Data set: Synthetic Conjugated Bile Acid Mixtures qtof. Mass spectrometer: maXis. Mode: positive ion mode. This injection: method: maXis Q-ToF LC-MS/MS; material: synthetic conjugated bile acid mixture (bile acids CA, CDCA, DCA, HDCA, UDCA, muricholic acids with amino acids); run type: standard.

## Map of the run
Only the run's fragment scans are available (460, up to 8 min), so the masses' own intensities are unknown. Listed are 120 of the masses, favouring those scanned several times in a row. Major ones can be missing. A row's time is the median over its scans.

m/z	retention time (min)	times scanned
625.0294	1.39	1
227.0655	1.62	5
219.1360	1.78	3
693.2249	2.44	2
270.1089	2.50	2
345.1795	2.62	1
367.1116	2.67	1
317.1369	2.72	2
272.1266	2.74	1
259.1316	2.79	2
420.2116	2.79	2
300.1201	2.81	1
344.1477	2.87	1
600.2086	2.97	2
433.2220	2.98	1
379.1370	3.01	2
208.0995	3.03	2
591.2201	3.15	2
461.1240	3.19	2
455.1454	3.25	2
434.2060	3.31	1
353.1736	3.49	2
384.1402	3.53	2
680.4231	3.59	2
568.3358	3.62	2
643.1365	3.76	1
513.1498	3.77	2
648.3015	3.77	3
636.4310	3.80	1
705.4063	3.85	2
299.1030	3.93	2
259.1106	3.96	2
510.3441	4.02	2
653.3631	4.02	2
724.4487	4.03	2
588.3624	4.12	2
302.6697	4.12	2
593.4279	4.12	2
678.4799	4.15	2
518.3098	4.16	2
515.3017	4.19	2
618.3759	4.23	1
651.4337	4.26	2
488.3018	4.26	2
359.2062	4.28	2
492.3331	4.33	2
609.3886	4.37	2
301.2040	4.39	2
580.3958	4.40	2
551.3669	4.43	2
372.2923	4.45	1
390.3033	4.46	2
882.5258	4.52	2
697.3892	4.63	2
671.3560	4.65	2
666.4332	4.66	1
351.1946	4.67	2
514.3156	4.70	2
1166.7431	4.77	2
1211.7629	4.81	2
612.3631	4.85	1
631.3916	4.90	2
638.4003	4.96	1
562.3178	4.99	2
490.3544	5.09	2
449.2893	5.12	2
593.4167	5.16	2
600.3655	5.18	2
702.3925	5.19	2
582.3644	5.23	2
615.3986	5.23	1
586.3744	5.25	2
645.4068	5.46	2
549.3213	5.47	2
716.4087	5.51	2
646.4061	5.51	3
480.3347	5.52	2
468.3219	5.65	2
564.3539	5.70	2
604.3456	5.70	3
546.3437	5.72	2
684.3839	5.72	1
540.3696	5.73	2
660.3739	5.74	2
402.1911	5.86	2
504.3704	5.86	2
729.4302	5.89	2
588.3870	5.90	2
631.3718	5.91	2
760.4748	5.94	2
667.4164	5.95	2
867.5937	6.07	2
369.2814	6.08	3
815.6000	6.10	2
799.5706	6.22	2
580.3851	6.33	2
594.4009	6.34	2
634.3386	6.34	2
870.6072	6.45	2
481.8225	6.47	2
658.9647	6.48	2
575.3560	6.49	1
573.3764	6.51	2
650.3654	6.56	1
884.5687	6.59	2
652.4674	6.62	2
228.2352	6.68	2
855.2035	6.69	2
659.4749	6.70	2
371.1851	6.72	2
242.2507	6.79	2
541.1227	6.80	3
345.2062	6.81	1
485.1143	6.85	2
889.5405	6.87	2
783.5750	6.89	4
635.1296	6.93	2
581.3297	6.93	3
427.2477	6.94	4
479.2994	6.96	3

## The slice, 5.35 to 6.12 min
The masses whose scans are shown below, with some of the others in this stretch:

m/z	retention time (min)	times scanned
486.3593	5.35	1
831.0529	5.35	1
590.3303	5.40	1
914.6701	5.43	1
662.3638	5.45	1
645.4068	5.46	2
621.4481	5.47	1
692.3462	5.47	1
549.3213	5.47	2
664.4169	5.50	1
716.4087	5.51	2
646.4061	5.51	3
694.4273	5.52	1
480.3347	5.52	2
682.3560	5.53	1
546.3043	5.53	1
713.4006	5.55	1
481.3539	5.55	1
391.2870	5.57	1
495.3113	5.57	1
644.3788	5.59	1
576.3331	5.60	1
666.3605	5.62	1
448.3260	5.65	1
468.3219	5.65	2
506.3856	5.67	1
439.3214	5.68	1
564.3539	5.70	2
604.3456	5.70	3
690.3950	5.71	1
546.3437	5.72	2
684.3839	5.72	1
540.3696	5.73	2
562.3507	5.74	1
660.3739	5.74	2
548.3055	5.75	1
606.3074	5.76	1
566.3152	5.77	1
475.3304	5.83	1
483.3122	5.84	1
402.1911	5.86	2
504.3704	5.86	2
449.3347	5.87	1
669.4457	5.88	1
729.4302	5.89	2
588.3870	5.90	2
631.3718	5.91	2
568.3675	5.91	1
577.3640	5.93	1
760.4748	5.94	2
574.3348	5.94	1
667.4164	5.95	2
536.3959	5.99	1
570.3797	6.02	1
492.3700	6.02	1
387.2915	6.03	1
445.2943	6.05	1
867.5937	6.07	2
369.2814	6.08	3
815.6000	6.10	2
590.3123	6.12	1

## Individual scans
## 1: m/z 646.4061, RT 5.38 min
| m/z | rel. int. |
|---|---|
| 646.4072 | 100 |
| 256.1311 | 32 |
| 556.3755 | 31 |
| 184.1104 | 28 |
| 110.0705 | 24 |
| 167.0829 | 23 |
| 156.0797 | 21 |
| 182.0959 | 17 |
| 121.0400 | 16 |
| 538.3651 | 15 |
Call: Formula candidates: C35H56N3O8+ 0.17. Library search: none.

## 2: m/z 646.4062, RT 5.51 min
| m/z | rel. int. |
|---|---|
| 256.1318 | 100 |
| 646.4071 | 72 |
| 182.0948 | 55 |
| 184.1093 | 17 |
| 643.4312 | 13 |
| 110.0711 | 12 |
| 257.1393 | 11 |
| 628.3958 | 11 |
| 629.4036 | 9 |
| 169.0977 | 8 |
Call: Losses from the precursor: H2O to 628.3958. Formula candidates: C35H56N3O8+ 0.15. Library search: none.

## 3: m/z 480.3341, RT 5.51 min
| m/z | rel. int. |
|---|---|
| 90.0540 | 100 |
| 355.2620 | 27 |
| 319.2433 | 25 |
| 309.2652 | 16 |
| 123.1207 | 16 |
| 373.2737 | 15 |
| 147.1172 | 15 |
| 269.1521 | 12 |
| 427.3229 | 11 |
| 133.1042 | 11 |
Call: Ion formula probably C27H46NO6+. Confidence 0.90. Class: Steroids and steroid derivatives.
Peaks: 373.2737 = C24H37O3+ (C3H9NO3 lost) | 355.2620 = C24H35O2+ | 319.2433 = C24H31+ | 147.1172 = C11H15+ | 90.0540 = C3H8NO2+

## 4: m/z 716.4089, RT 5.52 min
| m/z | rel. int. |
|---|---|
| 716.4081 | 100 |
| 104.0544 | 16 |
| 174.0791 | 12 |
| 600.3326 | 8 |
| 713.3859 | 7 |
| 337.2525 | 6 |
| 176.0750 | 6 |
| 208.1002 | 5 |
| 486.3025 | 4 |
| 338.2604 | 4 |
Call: No confident formula. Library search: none.

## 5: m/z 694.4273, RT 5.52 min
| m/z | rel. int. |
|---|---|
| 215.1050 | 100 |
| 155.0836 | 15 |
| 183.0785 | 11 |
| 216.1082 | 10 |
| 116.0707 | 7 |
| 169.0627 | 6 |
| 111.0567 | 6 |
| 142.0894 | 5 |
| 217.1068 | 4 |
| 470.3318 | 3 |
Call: Low-mass fragments fit 116.0707 C5H10NO2+, 111.0567 C5H7N2O+. No confident formula. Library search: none.

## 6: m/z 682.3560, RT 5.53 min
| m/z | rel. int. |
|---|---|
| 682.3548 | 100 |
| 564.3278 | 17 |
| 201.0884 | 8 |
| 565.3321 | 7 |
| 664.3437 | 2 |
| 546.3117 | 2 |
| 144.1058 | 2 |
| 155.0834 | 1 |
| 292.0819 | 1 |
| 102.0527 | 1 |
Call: Ion formula probably C36H53NNaO10+. Another ion of the same compound would help confirm this. Confidence 0.64.
Peaks: 682.3548 = precursor | 664.3437 = C36H51NNaO9+ (H2O lost) | 564.3278 = C32H47NNaO6+ (C4H6O4 lost) | 201.0884 = C11H14NaO2+

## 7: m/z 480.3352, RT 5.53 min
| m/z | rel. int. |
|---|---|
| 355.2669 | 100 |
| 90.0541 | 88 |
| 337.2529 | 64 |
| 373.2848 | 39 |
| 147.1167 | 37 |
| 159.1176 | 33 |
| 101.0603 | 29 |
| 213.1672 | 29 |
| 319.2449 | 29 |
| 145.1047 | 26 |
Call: Ion formula probably C27H46NO6+. Confidence 0.89. Class: Steroids and steroid derivatives.
Peaks: 355.2669 = C24H35O2+ | 337.2529 = C24H33O+ | 319.2449 = C24H31+ | 213.1672 = C16H21+ | 159.1176 = C12H15+ | 147.1167 = C11H15+ | 101.0603 = C5H9O2+ | 90.0541 = C3H8NO2+

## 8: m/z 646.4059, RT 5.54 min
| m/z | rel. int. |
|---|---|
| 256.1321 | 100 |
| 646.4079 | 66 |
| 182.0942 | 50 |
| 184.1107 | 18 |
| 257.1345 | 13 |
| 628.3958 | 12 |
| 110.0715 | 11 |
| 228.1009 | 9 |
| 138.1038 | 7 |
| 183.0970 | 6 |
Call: Losses from the precursor: H2O to 628.3958. Formula candidates: C35H56N3O8+ 0.27. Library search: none.

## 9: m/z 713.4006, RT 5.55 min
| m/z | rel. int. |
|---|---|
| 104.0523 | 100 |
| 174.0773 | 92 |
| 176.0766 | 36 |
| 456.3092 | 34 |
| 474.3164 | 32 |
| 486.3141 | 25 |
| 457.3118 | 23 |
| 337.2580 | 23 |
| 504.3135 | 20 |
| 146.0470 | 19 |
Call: No confident formula. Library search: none.

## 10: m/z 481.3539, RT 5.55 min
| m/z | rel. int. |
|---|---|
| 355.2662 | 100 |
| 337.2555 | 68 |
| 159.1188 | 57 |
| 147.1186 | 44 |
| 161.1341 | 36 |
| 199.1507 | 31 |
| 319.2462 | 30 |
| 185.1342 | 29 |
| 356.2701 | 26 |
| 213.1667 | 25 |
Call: The ion is C28H49O6+. Confidence 1.00. Class: Steroids and steroid derivatives.
Peaks: 319.2462 = C17H35O5+ (C11H14O lost) | 213.1667 = C16H21+ | 199.1507 = C15H19+ | 185.1342 = C14H17+ | 161.1341 = C12H17+ | 159.1188 = C12H15+ | 147.1186 = C11H15+

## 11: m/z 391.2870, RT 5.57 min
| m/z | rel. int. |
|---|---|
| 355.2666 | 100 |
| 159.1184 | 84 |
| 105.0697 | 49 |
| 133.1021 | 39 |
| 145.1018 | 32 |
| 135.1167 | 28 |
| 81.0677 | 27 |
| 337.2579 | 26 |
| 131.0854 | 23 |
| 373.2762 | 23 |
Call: Likely formula C24H38O4 ([M+H]+, ion C24H39O4+). Confidence 0.80. Class: Steroids and steroid derivatives.
Peaks: 373.2762 = C24H37O3+ (H2O lost) | 355.2666 = C24H35O2+ (2 H2O lost) | 337.2579 = C24H33O+ (3 H2O lost) | 159.1184 = C12H15+ | 145.1018 = C11H13+ | 135.1167 = C10H15+ | 133.1021 = C10H13+ | 131.0854 = C10H11+ | 105.0697 = C8H9+
Ranked candidates for C24H38O4 [M+H]+: CC(CCC(=O)O)C1CCC2C3CC(=O)C4CC(O)CCC4(C)C3CCC12C 9% | 3beta,7beta-Dihydroxychol-5-en-24-oic Acid, CC(CCC(=O)O)C1CCC2C3C(O)C=C4CC(O)CCC4(C)C3CCC12C 5% | other 86%

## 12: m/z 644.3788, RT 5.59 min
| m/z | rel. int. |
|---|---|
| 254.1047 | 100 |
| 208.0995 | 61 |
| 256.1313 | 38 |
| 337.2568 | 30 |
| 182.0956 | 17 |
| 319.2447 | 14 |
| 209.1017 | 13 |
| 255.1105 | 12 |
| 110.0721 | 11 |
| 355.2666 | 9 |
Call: Ion C36H54NO9+; neutral C36H53NO9, RDBE 11; structure open.
Peaks: 355.2666 = C24H35O2+ | 319.2447 = C24H31+ | 254.1047 = C12H16NO5+ | 208.0995 = C11H14NO3+ | 182.0956 = C13H12N+

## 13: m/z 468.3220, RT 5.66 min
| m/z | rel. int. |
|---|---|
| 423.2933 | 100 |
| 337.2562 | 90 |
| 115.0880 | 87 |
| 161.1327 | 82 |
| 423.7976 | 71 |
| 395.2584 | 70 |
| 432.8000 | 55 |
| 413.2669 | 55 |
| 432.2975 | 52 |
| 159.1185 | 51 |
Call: Low-mass fragments fit 115.0880 C5H11N2O+. No confident formula. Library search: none.

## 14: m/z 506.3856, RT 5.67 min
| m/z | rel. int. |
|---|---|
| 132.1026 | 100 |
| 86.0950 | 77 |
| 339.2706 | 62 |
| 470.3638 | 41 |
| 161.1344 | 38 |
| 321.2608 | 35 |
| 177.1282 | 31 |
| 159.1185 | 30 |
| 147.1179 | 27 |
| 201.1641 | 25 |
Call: Tentatively leucinodeoxycholic acid, CC(C)CC(NC(=O)CCC(C)C1CCC2C3CCC4CC(O)CCC4(C)C3CC(O)C12C)C(=O)O or a related isomer (C30H51NO5, [M+H]+). Confidence 0.52. Class: Steroids and steroid derivatives.
Peaks: 470.3638 = C30H48NO3+ (2 H2O lost) | 201.1641 = C15H21+ | 177.1282 = C12H17O+ | 161.1344 = C12H17+ | 159.1185 = C12H15+ | 147.1179 = C11H15+ | 132.1026 = C6H14NO2+
Ranked candidates for C30H51NO5 [M+H]+: leucinodeoxycholic acid, CC(C)CC(NC(=O)CCC(C)C1CCC2C3CCC4CC(O)CCC4(C)C3CC(O)C12C)C(=O)O 29% | Ile-DCA, CCC(C)C(NC(=O)CCC(C)C1CCC2C3CCC4CC(O)CCC4(C)C3CC(O)C12C)C(=O)O 11% | Leucine conjugated chenodeoxycholic acid, CC(C)CC(NC(=O)CCC(C)C1CCC2C3C(O)CC4CC(O)CCC4(C)C3CCC12C)C(=O)O 3% | other 57%

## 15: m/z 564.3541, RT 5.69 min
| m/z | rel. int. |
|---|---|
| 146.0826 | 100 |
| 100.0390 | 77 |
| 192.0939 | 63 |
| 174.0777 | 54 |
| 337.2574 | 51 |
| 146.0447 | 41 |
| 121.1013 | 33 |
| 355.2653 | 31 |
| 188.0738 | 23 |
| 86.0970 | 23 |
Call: Low-mass fragments fit 86.0970 C5H12N+. Possible markers: 86.0970 (leucine or isoleucine immonium). No confident formula. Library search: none.

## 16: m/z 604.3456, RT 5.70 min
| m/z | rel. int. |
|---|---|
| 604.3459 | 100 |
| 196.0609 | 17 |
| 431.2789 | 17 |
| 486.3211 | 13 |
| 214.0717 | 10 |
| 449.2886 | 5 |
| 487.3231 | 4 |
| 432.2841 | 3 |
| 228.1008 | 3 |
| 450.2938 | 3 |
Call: Formula candidates: C31H51NNaO9+ 0.23. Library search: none.

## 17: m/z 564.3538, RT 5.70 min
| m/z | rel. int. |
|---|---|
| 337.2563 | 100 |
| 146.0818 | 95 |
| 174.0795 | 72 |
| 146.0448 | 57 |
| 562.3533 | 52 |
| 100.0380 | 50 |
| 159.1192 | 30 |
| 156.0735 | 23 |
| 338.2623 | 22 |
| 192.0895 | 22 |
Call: Low-mass fragments fit 146.0818 C6H12NO3+. No confident formula. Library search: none.

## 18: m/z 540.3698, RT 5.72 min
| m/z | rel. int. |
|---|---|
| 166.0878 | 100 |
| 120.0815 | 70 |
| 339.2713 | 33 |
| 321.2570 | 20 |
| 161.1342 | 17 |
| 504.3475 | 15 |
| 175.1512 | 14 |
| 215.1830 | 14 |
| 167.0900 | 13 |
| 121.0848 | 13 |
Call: Phe-DCA, CC(CCC(=O)NC(Cc1ccccc1)C(=O)O)C1CCC2C3CCC4CC(O)CCC4(C)C3CC(O)C12C or a close isomer (C33H49NO5, [M+H]+). Confidence 0.95. Class: Steroids and steroid derivatives.
Peaks: 504.3475 = C33H46NO3+ (2 H2O lost) | 339.2713 = C24H35O+ | 321.2570 = C24H33+ | 215.1830 = C16H23+ | 166.0878 = C9H12NO2+ | 161.1342 = C12H17+ | 120.0815 = C8H10N+
Ranked candidates for C33H49NO5 [M+H]+: Phe-DCA, CC(CCC(=O)NC(Cc1ccccc1)C(=O)O)C1CCC2C3CCC4CC(O)CCC4(C)C3CC(O)C12C 35% | Phenylalanine conjugated chenodeoxycholic acid, CC(CCC(=O)NC(Cc1ccccc1)C(=O)O)C1CCC2C3C(O)CC4CC(O)CCC4(C)C3CCC12C 4% | other 61%

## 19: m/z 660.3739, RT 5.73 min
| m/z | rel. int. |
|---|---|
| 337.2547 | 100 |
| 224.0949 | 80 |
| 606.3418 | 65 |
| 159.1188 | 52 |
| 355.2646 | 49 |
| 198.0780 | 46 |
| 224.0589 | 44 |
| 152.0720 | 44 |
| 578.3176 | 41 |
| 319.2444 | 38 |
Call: Likely formula C36H53NO10 ([M+H]+, ion C36H54NO10+). Confidence 0.76. Class: Steroids and steroid derivatives.
Peaks: 606.3418 = C36H48NO7+ (3 H2O lost) | 578.3176 = C34H44NO7+ | 355.2646 = C24H35O2+ | 337.2547 = C24H33O+ | 319.2444 = C24H31+ | 224.0949 = C11H14NO4+ | 224.0589 = C10H10NO5+ | 198.0780 = C9H12NO4+ | 159.1188 = C12H15+ | 152.0720 = C8H10NO2+

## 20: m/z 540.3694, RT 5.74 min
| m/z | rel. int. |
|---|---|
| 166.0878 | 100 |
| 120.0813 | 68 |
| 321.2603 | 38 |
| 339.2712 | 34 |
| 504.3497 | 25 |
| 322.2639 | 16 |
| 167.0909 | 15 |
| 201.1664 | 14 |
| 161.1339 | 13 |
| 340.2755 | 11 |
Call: Phe-DCA, CC(CCC(=O)NC(Cc1ccccc1)C(=O)O)C1CCC2C3CCC4CC(O)CCC4(C)C3CC(O)C12C or a close isomer (C33H49NO5, [M+H]+). Confidence 0.95. Class: Steroids and steroid derivatives.
Peaks: 504.3497 = C33H46NO3+ (2 H2O lost) | 339.2712 = C24H35O+ | 321.2603 = C24H33+ | 201.1664 = C15H21+ | 166.0878 = C9H12NO2+ | 161.1339 = C12H17+ | 120.0813 = C8H10N+
Ranked candidates for C33H49NO5 [M+H]+: Phe-DCA, CC(CCC(=O)NC(Cc1ccccc1)C(=O)O)C1CCC2C3CCC4CC(O)CCC4(C)C3CC(O)C12C 35% | Phenylalanine conjugated chenodeoxycholic acid, CC(CCC(=O)NC(Cc1ccccc1)C(=O)O)C1CCC2C3C(O)CC4CC(O)CCC4(C)C3CCC12C 4% | other 61%

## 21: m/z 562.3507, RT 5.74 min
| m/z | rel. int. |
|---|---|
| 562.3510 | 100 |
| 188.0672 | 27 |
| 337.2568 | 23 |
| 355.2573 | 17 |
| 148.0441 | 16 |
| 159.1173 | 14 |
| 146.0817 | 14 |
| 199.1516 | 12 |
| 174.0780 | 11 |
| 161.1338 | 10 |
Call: Appears at about the same time as scan 18, and together they fit one molecule, C33H49NO5, as [M+H]+ there and [M+Na]+ here. Tentatively Phe-DCA, CC(CCC(=O)NC(Cc1ccccc1)C(=O)O)C1CCC2C3CCC4CC(O)CCC4(C)C3CC(O)C12C (C33H49NO5, [M+Na]+). Confidence 0.68. Class: Steroids and steroid derivatives. Another ion of the same compound would help confirm this.
Peaks: 562.3510 = precursor | 337.2568 = C24H33O+ | 174.0780 = C7H12NO4+ | 161.1338 = C12H17+ | 159.1173 = C12H15+ | 146.0817 = C6H12NO3+

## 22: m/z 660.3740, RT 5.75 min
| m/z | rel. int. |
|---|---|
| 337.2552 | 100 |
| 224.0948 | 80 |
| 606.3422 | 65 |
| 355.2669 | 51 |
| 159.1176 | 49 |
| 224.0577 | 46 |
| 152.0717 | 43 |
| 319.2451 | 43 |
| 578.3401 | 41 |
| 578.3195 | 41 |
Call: Likely formula C36H53NO10 ([M+H]+, ion C36H54NO10+). Confidence 0.76. Class: Steroids and steroid derivatives.
Peaks: 606.3422 = C36H48NO7+ (3 H2O lost) | 578.3401 = C31H48NO9+ (C5H6O lost) | 578.3195 = C34H44NO7+ | 355.2669 = C24H35O2+ | 337.2552 = C24H33O+ | 319.2451 = C24H31+ | 224.0948 = C11H14NO4+ | 224.0577 = C10H10NO5+ | 159.1176 = C12H15+ | 152.0717 = C8H10NO2+

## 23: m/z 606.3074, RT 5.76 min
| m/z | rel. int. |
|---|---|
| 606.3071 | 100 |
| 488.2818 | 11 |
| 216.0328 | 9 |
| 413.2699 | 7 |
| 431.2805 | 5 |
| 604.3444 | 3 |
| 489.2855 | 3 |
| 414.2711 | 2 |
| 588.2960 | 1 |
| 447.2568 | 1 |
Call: Ion formula probably C30H49NNaO8S+. Confidence 0.67.
Peaks: 606.3071 = precursor | 588.2960 = C30H47NNaO7S+ (H2O lost)

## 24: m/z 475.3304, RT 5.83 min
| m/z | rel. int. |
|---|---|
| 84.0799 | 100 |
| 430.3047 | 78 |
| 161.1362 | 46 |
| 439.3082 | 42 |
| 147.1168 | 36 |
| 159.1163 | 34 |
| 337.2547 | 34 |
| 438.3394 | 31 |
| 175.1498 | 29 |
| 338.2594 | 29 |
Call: Losses from the precursor: 2 H2O to 439.3082. Low-mass fragments fit 84.0799 C5H10N+. Possible markers: 84.0799 (lysine or pipecolate immonium). No confident formula. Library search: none.

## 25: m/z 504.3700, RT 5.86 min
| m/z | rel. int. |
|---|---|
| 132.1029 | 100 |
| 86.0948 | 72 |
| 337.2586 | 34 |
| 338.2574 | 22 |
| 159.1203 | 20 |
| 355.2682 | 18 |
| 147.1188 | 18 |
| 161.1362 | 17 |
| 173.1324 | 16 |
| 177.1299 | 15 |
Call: The ion is C30H50NO5+.

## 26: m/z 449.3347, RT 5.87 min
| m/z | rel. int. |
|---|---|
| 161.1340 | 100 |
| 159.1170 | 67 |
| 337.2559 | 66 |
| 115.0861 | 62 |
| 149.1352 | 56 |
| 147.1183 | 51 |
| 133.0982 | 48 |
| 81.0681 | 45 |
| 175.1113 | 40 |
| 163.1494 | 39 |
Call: Low-mass fragments fit 163.1494 C12H19+, 147.1183 C11H15+, 115.0861 C5H11N2O+. No confident formula. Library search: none.

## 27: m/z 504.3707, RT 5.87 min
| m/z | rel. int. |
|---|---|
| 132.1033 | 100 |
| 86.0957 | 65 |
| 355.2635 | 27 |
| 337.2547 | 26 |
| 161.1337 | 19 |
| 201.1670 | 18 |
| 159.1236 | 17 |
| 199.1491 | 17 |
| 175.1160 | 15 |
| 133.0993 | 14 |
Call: The ion is C30H50NO5+. Confidence 0.92. Class: Steroids and steroid derivatives.
Peaks: 355.2635 = C24H35O2+ (C6H15NO3 lost) | 201.1670 = C15H21+ | 199.1491 = C15H19+ | 161.1337 = C12H17+ | 132.1033 = C6H14NO2+ | 86.0957 = C5H12N+
Ranked candidates for C30H49NO5 [M+H]+: 7-oxoisoleucinolithocholic acid, CCC(C)C(NC(=O)CCC(C)C1CCC2C3C(=O)CC4CC(O)CCC4(C)C3CCC12C)C(=O)O 15% | other 85%

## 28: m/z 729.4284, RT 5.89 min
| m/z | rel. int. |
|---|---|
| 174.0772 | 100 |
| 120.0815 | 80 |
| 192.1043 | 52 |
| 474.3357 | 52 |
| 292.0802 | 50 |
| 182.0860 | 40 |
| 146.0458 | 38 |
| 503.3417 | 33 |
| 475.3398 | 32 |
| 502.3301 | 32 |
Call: No confident formula. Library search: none.

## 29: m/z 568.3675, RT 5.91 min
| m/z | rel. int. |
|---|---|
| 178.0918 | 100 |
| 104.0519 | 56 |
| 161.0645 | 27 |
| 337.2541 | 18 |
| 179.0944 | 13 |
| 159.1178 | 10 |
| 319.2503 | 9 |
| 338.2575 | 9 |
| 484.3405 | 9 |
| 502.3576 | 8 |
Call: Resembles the [M+H]+ spectrum of Met-bMCA (CSCCC(NC(=O)CCC(C)C1CCC2C3C(O)C(O)C4CC(O)CCC4(C)C3CCC12C)C(=O)O, m/z 540.3353); the precursor differs by +C2H4. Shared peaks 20, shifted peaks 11. Ion C31H54NO6S+, neutral C31H53NO6S. The scaffold is a hypothesis.
Peaks: 337.2541 = C21H37OS+ | 178.0918 = C7H16NO2S+ | 161.0645 = C7H13O2S+ | 159.1178 = C12H15+ | 104.0519 = C4H10NS+

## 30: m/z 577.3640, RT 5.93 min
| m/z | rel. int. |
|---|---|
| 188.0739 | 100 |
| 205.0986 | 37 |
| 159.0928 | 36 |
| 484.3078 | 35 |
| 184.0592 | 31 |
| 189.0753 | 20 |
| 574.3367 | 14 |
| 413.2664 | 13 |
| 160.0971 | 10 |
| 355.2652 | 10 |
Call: The ion is C35H49N2O5+.

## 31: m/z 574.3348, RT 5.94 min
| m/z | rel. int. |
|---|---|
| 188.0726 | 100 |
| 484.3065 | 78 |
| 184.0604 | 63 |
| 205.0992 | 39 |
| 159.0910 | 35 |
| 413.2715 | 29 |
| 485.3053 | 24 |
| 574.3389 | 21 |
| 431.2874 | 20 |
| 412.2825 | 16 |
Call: Ion formula probably C30H49NNaO8+. Confidence 0.61. Class: Steroids and steroid derivatives.
Peaks: 574.3389 = precursor | 412.2825 = C24H39NNaO3+ (C6H10O5 lost) | 188.0726 = C11H10NO2+

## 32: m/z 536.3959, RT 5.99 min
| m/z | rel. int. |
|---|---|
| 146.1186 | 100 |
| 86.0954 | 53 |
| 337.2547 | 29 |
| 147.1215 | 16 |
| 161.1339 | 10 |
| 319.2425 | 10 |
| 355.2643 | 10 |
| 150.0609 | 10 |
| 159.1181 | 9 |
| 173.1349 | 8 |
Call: Level 3: related to the [M+H]+ ion of Ile/Leu-gMCA, CCC(C)C(NC(=O)CCC(C)C1CCC2C3C(O)C(O)C4CC(O)CCC4(C)C3CCC12C)C(=O)O, with +CH2 (+14.0157 Da). (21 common, 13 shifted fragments) So [M+H]+ of C31H53NO6. Suggests one more CH2 (methylated form or homolog). The scaffold is a hypothesis.
Peaks: 173.1349 = C13H17+ | 161.1339 = C12H17+ | 159.1181 = C12H15+ | 146.1186 = C7H16NO2+ | 86.0954 = C5H12N+

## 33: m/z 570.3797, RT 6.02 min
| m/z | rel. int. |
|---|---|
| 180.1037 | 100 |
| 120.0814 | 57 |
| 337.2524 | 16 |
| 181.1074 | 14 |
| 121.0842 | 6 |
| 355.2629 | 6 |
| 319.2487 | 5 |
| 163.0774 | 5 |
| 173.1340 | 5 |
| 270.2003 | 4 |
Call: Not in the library, but it fragments like Phe-gMCA (CC(CCC(=O)NC(Cc1ccccc1)C(=O)O)C1CCC2C3C(O)C(O)C4CC(O)CCC4(C)C3CCC12C) offset by +14.0157 = +CH2. 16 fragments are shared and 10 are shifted. Ion C34H52NO6+, neutral C34H51NO6. Reads as one more CH2 (methylated form or homolog). The link is tentative.
Peaks: 355.2629 = C24H35O2+ | 337.2524 = C24H33O+ | 319.2487 = C17H35O5+ | 180.1037 = C10H14NO2+ | 173.1340 = C13H17+ | 163.0774 = C10H11O2+ | 120.0814 = C8H10N+

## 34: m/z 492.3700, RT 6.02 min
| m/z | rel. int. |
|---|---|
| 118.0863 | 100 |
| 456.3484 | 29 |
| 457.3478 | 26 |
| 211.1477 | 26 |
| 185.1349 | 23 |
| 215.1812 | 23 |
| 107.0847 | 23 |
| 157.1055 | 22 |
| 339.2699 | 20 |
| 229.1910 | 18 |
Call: The ion is C29H50NO5+. Confidence 0.96. Class: Steroids and steroid derivatives.
Peaks: 456.3484 = C29H46NO3+ (2 H2O lost) | 215.1812 = C16H23+ | 211.1477 = C16H19+ | 185.1349 = C14H17+ | 118.0863 = C5H12NO2+ | 107.0847 = C8H11+
Ranked candidates for C29H49NO5 [M+H]+: CCC(NC(=O)CCC(C)C1CCC2C3C(O)CC4CC(O)CCC4(C)C3CCC12C)C(=O)OC 7% | COC(=O)C(C)CNC(=O)CCC(C)C1CCC2C3C(O)CC4CC(O)CCC4(C)C3CCC12C 5% | CCOC(=O)CCNC(=O)CCC(C)C1CCC2C3C(O)CC4CC(O)CCC4(C)C3CCC12C 5% | Val-UDCA, CC(C)C(NC(=O)CCC(C)C1CCC2C3C(O)CC4CC(O)CCC4(C)C3CCC12C)C(=O)O 5% | other 78%

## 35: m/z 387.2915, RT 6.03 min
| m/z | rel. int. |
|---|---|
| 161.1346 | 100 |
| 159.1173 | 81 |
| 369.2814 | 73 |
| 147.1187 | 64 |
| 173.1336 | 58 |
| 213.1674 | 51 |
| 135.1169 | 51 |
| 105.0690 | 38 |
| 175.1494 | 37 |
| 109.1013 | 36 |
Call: The ion is C25H39O3+. Confidence 1.00. Class: Steroids and steroid derivatives.
Peaks: 369.2814 = C25H37O2+ (H2O lost) | 175.1494 = C13H19+ | 173.1336 = C13H17+ | 161.1346 = C12H17+ | 159.1173 = C12H15+ | 147.1187 = C11H15+ | 135.1169 = C10H15+ | 109.1013 = C8H13+ | 105.0690 = C8H9+

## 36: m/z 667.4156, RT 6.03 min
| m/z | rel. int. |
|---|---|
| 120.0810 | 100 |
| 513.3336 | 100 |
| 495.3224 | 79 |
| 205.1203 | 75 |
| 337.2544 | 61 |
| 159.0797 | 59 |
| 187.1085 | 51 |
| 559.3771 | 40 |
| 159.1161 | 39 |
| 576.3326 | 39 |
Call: No confident formula. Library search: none.

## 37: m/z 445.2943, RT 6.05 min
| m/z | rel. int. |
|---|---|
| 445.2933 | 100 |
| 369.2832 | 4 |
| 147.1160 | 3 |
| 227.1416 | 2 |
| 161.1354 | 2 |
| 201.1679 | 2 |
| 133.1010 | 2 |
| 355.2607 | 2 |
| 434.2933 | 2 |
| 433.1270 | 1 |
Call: Ion formula probably C27H41O5+. The call may need more than this one scan.

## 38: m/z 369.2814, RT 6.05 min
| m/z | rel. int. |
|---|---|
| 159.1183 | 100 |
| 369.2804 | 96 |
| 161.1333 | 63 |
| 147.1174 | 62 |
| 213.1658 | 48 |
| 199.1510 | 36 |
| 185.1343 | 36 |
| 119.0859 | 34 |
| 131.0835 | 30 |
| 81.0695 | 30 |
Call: The ion is C25H37O2+. Confidence 1.00. Class: Steroids and steroid derivatives.
Peaks: 369.2804 = precursor | 213.1658 = C16H21+ (C9H16O2 lost) | 199.1510 = C15H19+ (C10H18O2 lost) | 185.1343 = C14H17+ (C11H20O2 lost) | 161.1333 = C12H17+ | 159.1183 = C12H15+ | 147.1174 = C11H15+ | 119.0859 = C9H11+ | 81.0695 = C6H9+

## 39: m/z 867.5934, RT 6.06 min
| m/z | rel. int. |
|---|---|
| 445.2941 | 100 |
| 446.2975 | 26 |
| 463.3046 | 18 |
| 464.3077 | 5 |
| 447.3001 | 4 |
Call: The ion is C50H84NaO10+. Confidence 1.00. Class: Steroids and steroid derivatives.

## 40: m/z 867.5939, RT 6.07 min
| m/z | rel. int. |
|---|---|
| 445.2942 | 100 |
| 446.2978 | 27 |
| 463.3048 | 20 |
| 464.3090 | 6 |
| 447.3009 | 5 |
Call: The ion is C50H84NaO10+. Confidence 1.00. Class: Steroids and steroid derivatives.

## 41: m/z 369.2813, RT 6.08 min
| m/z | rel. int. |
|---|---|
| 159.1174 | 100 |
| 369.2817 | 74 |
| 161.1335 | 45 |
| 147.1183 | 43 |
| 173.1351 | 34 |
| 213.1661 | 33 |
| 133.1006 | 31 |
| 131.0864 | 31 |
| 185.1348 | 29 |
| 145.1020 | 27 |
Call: The ion is C25H37O2+. Confidence 1.00. Class: Steroids and steroid derivatives.
Peaks: 369.2817 = precursor | 213.1661 = C16H21+ (C9H16O2 lost) | 185.1348 = C14H17+ (C11H20O2 lost) | 173.1351 = C13H17+ (C12H20O2 lost) | 161.1335 = C12H17+ | 159.1174 = C12H15+ | 147.1183 = C11H15+ | 145.1020 = C11H13+ | 133.1006 = C10H13+ | 131.0864 = C10H11+

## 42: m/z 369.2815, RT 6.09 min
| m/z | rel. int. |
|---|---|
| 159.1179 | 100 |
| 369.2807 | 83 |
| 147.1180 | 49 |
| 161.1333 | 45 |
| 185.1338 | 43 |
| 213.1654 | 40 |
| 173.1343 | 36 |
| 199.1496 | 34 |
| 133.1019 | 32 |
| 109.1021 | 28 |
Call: The ion is C25H37O2+. Confidence 1.00. Class: Steroids and steroid derivatives.
Peaks: 369.2807 = precursor | 213.1654 = C16H21+ (C9H16O2 lost) | 199.1496 = C15H19+ (C10H18O2 lost) | 185.1338 = C14H17+ (C11H20O2 lost) | 173.1343 = C13H17+ (C12H20O2 lost) | 161.1333 = C12H17+ | 159.1179 = C12H15+ | 147.1180 = C11H15+ | 133.1019 = C10H13+ | 109.1021 = C8H13+

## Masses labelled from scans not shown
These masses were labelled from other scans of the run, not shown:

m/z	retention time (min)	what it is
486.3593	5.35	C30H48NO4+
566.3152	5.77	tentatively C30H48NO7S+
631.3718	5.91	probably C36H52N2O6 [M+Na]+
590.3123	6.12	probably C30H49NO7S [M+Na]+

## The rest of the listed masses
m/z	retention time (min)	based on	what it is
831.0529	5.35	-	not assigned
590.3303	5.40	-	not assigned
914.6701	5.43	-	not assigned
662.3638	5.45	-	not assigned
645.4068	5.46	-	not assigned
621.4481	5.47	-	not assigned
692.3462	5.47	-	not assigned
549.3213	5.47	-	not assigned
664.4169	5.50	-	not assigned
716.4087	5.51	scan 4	not assigned
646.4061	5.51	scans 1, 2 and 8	not assigned
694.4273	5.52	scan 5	not assigned
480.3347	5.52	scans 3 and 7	tentatively C27H46NO6+
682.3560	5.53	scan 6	tentatively C36H53NNaO10+
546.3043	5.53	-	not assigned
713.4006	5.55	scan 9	not assigned
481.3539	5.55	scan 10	C28H49O6+
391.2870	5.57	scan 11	probably C24H38O4 [M+H]+
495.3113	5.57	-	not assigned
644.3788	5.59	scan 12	C36H54NO9+
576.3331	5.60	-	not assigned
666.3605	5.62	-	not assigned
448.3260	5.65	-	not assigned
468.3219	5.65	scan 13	not assigned
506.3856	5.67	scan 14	tentatively leucinodeoxycholic acid or an isomer, C30H51NO5 [M+H]+
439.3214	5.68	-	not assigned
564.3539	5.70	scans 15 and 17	not assigned
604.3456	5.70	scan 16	not assigned
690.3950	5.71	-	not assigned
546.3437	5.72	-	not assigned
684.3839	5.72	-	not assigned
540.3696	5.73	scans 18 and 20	Phe-DCA or an isomer, C33H49NO5 [M+H]+
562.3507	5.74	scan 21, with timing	probably [M+Na]+ of the molecule that gives 540.3696 (Phe-DCA or an isomer)
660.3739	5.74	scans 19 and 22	probably C36H53NO10 [M+H]+
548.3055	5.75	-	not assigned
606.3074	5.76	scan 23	tentatively C30H49NNaO8S+
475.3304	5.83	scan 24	not assigned
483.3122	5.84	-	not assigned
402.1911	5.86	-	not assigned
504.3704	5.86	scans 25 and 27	probably C30H50NO5+
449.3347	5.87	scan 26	not assigned
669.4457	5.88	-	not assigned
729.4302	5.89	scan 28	not assigned
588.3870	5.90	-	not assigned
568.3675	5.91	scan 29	probably C31H53NO6S [M+H]+
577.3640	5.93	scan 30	probably C35H49N2O5+
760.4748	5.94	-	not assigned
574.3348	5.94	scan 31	tentatively C30H49NNaO8+
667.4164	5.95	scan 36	not assigned
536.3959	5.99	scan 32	probably C31H53NO6 [M+H]+
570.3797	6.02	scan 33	C34H52NO6+
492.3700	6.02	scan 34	C29H50NO5+
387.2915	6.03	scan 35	C25H39O3+
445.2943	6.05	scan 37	tentatively C27H41O5+
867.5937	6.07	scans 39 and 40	C50H84NaO10+
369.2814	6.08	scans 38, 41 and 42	C25H37O2+
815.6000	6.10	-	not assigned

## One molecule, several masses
- At 5.73 min, 2 masses probably come from one molecule, Phe-DCA or an isomer (C33H49NO5): 540.3696 [M+H]+ and 562.3507 [M+Na]+.